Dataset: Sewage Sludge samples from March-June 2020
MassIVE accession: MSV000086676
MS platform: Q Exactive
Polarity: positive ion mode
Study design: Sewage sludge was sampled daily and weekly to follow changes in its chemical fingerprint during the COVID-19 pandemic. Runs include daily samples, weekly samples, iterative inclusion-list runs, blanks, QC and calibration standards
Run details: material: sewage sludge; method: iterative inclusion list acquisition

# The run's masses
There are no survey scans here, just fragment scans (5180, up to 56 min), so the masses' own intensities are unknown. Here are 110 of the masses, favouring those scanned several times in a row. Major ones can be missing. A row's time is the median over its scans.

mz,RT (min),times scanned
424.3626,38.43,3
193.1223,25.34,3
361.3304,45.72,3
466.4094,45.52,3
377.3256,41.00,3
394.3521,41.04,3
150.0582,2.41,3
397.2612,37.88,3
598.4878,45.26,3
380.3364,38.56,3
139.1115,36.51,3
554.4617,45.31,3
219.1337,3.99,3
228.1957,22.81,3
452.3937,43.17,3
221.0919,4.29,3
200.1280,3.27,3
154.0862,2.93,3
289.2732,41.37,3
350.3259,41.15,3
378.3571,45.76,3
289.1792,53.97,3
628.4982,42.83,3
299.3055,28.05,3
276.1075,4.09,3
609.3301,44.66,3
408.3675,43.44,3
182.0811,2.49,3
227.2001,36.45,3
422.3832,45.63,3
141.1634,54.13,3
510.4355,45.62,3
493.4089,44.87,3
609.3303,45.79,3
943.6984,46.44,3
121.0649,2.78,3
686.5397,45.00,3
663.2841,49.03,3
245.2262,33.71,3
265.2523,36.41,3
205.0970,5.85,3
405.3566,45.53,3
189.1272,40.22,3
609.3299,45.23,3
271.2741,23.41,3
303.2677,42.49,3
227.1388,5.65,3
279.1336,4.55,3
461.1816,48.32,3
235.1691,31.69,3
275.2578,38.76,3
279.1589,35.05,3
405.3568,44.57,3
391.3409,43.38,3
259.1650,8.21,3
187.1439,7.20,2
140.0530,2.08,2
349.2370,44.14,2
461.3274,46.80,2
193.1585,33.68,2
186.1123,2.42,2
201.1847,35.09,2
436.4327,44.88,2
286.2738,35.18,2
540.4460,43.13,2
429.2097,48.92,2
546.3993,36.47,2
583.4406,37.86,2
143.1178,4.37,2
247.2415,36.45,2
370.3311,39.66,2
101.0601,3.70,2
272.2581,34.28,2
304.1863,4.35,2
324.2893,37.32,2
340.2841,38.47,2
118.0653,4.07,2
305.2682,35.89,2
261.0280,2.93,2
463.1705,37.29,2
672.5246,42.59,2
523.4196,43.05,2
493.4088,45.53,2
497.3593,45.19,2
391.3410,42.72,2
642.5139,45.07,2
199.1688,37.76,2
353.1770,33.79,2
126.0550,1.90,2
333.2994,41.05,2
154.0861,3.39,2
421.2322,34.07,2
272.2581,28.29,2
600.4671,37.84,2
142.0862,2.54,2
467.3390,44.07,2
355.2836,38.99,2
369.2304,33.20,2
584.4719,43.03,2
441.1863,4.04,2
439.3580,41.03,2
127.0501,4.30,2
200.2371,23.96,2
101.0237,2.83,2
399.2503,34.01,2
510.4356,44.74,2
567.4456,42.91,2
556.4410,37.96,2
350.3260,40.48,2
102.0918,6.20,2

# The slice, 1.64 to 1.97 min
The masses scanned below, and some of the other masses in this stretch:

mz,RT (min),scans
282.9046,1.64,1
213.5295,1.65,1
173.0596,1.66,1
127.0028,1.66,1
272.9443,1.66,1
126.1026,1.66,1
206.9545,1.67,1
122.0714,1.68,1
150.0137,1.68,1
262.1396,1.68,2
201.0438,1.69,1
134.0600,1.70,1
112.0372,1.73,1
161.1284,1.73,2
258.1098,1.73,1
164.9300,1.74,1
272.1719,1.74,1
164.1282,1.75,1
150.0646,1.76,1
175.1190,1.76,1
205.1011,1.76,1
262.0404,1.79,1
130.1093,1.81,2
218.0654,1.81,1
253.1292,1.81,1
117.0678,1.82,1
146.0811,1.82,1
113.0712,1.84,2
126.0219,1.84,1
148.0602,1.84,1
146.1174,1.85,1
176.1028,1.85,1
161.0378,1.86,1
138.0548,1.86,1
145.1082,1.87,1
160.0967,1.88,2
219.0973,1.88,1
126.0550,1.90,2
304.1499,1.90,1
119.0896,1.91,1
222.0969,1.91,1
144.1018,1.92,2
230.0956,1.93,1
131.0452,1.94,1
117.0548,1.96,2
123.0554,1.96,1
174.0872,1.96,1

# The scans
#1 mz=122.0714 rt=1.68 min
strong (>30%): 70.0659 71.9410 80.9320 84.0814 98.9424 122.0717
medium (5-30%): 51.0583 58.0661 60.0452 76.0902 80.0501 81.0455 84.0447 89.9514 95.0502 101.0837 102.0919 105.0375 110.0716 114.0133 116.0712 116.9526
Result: Best ion formula, uncertain: C6H8N3+. May be an in-source fragment.

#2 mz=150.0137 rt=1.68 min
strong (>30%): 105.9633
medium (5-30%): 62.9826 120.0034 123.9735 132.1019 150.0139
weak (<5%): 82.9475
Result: Losses from the precursor: CH2O to 120.0034. Formula: undetermined. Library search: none.

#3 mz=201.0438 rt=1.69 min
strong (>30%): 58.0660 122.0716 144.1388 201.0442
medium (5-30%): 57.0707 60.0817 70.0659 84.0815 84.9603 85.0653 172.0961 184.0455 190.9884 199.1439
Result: By mass alone: 122.0716 C6H8N3+, 85.0653 C5H9O+, 84.0815 C5H10N+. Formula: undetermined. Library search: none.

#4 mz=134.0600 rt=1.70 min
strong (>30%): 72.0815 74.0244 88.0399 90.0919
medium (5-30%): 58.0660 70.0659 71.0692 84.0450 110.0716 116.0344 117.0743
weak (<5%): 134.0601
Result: The ion is C8H8NO+. This scan alone may not settle the call.

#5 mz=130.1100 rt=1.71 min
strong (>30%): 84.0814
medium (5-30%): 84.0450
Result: By mass alone: 84.0814 C5H10N+. Formula: undetermined. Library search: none.

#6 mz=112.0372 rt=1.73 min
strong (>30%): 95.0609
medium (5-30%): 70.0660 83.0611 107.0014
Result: Formula: undetermined. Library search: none.

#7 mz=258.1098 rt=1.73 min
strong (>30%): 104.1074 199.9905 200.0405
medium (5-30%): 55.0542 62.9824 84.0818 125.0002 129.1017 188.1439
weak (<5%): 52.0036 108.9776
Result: By mass alone: 104.1074 C5H14NO+, 55.0542 C4H7+. Formula: undetermined. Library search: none.

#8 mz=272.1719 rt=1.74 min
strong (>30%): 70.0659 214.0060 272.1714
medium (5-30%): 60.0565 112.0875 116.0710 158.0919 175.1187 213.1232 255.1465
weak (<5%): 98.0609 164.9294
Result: Ion C11H22N5O3+, likely [M+H]+ of C11H21N5O3; structure open. Class: Carboxylic acids and derivatives. This scan alone may not settle the call.
Ranked candidates for C11H21N5O3 [M+H]+:
  NC(N)=NCCCC(N)C(=O)N1CCCC1C(=O)O, p=23%
  Prolylarginine, N=C(N)NCCCC(NC(=O)C1CCCN1)C(=O)O, p=4%
  other, p=73%
Peak assignments:
  m/z 272.1714 C11H22N5O3+ precursor
  m/z 255.1465 C11H19N4O3+ (NH3 lost)
  m/z 213.1232 C10H17N2O3+ (CH5N3 lost)
  m/z 175.1187 C6H15N4O2+ (C5H7NO lost)
  m/z 116.0710 C5H10NO2+
  m/z 112.0875 C5H10N3+
  m/z 98.0609 C5H8NO+
  m/z 70.0659 C4H8N+

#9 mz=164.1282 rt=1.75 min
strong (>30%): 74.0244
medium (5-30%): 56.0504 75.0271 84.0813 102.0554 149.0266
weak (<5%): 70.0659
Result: Best ion formula, uncertain: C7H18NO3+.
Peak assignments:
  m/z 102.0554 C4H8NO2+
  m/z 84.0813 C5H10N+
  m/z 74.0244 C2H4NO2+
  m/z 70.0659 C4H8N+
  m/z 56.0504 C3H6N+

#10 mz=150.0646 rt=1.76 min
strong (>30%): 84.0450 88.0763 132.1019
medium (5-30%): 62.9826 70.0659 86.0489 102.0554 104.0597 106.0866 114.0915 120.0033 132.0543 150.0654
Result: Losses from the precursor: H2O to 132.0543, CH2O2 + H2O to 86.0489. By mass alone: 102.0554 C4H8NO2+, 84.0450 C4H6NO+. Formula: undetermined. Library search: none.

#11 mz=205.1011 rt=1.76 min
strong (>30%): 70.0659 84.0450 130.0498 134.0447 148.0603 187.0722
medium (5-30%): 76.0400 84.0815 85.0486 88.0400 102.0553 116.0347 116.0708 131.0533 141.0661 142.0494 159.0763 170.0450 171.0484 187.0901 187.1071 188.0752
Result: Ion C7H14N3O4+, likely [M+H]+ of C7H13N3O4; structure open. Class: Carboxylic acids and derivatives. What was isolated is the M+1 isotope of that ion.

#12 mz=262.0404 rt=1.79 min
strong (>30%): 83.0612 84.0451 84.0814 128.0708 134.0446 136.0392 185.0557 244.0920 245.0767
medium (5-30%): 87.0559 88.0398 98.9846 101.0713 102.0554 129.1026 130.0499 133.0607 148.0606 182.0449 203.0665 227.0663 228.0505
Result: By mass alone: 102.0554 C4H8NO2+, 88.0398 C3H6NO2+, 84.0814 C5H10N+, 84.0451 C4H6NO+. Formula: undetermined. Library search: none.

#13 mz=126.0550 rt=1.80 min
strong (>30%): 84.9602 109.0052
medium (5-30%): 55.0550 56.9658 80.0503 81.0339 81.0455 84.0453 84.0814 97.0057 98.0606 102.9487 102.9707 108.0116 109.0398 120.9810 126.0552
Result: Best ion formula, uncertain: C6H8NO2+.

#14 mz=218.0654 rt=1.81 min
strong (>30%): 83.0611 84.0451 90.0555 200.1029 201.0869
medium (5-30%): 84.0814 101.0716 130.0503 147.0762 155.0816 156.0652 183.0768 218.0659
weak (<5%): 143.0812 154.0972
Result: Best ion formula, uncertain: C8H12NO6+. This scan alone may not settle the call. Some main peaks are unassigned, so the spectrum may be mixed.

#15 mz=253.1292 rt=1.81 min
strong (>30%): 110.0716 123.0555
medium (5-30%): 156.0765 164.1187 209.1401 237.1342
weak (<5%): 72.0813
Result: Ion C11H17N4O3+, likely [M+H]+ of C11H16N4O3; structure open. Class: Carboxylic acids and derivatives.
Ranked candidates for C11H16N4O3 [M+H]+:
  Pro-His, O=C(O)C(Cc1cnc[nH]1)NC(=O)C1CCCN1, p=17%
  O=C(CCN1CC1)NC(Cc1cnc[nH]1)C(=O)O (in silico), p=12%
  Histidylproline, NC(Cc1c[nH]cn1)C(=O)N1CCCC1C(=O)O, p=5%
  other, p=66%
Peak assignments:
  m/z 209.1401 C10H17N4O+ (CO2 lost)
  m/z 164.1187 C9H14N3+ (C2H3NO3 lost)
  m/z 156.0765 C6H10N3O2+ (C5H7NO lost)
  m/z 123.0555 C6H7N2O+
  m/z 110.0716 C5H8N3+
  m/z 72.0813 C4H10N+

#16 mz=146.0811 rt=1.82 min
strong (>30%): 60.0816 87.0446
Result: Ion C6H12NO3+, likely [M+H]+ of C6H11NO3; structure open.
Peak assignments:
  m/z 87.0446 C4H7O2+ (C2H5NO lost)
  m/z 60.0816 C3H10N+ (C3H2O3 lost)

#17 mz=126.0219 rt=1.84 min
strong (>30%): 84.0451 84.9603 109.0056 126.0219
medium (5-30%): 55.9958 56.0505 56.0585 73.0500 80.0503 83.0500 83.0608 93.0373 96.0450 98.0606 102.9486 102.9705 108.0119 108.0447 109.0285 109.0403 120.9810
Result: Best ion formula, uncertain: C2H8NO3S+. The call may need more than this one scan.

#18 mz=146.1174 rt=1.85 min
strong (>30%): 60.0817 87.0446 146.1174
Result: Tentatively Deoxycarnitine, C[N+](C)(C)CCCC(=O)O (C7H16NO2, [M]+).
Ranked candidates for C7H16NO2 [M]+:
  Deoxycarnitine, C[N+](C)(C)CCCC(=O)O, p=67%
  Acetylcholine, CC(=O)OCC[N+](C)(C)C, p=16%
  other, p=17%
Peak assignments:
  m/z 146.1174 C7H16NO2+ precursor
  m/z 87.0446 C4H7O2+ (C3H9N lost)
  m/z 60.0817 C3H10N+ (C4H6O2 lost)

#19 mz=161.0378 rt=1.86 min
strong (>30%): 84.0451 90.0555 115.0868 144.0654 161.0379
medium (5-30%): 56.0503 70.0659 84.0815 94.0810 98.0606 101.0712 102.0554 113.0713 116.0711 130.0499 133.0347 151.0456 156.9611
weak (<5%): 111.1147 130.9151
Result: By mass alone: 113.0713 C5H9N2O+, 102.0554 C4H8NO2+, 101.0712 C4H9N2O+, 98.0606 C5H8NO+, 84.0451 C4H6NO+. Formula: undetermined. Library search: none.

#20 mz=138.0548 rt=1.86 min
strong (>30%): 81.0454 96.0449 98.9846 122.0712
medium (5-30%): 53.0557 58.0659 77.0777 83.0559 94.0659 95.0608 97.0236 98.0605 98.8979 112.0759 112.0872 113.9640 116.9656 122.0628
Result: Best ion formula, uncertain: C7H8NO2+. May be an in-source fragment. Some main peaks are unassigned, so the spectrum may be mixed.

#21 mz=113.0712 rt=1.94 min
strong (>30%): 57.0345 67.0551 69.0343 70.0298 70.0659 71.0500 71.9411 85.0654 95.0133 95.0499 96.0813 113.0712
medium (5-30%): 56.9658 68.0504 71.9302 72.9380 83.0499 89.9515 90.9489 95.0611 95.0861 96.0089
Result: Best ion formula, uncertain: C5H9N2O+. This scan alone may not settle the call.

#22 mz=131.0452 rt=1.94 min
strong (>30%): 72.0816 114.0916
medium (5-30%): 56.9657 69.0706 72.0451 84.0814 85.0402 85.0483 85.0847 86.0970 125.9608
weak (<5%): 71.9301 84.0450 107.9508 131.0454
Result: Best ion formula, uncertain: C4H7N2O3+. Another ion of the same compound would help confirm this. Some main peaks are unassigned, so the spectrum may be mixed.

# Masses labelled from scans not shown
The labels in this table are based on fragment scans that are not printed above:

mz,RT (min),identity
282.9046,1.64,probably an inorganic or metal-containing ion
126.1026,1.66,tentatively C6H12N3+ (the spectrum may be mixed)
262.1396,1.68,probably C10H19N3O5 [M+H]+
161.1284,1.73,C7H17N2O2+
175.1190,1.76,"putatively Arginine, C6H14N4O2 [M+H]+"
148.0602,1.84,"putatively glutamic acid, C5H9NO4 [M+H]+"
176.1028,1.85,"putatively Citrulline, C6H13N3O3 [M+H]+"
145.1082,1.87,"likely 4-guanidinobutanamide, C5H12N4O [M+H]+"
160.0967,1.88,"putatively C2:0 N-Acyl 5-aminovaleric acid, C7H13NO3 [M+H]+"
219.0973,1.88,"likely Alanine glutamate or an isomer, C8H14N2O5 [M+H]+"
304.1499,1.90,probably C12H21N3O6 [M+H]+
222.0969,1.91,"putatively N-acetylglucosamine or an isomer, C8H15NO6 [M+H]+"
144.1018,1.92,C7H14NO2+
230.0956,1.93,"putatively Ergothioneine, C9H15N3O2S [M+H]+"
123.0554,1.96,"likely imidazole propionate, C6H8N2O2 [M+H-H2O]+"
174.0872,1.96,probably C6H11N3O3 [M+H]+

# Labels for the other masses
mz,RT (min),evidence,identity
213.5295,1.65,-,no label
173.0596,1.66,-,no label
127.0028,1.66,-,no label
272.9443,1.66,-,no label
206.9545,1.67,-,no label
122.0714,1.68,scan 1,tentatively C6H8N3+
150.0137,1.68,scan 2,no label
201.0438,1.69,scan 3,no label
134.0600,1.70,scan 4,probably C8H8NO+
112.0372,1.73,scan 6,no label
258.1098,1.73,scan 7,no label
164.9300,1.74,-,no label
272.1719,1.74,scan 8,probably C11H21N5O3 [M+H]+
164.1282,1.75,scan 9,tentatively C7H18NO3+
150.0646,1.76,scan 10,no label
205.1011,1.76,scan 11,perhaps an isotope peak of C7H14N3O4+
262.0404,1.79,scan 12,no label
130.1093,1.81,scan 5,no label
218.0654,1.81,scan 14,tentatively C8H12NO6+ (the spectrum may be mixed)
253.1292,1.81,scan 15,probably C11H16N4O3 [M+H]+
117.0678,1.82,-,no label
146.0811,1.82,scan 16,probably C6H11NO3 [M+H]+
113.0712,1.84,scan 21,tentatively C5H9N2O+
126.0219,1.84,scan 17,tentatively C2H8NO3S+
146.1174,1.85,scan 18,"tentatively Deoxycarnitine, C7H16NO2 [M]+"
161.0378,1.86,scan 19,no label
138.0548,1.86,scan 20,tentatively C7H8NO2+ (the spectrum may be mixed)
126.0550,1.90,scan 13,tentatively C6H8NO2+
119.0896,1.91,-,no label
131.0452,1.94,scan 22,tentatively C4H7N2O3+ (the spectrum may be mixed)
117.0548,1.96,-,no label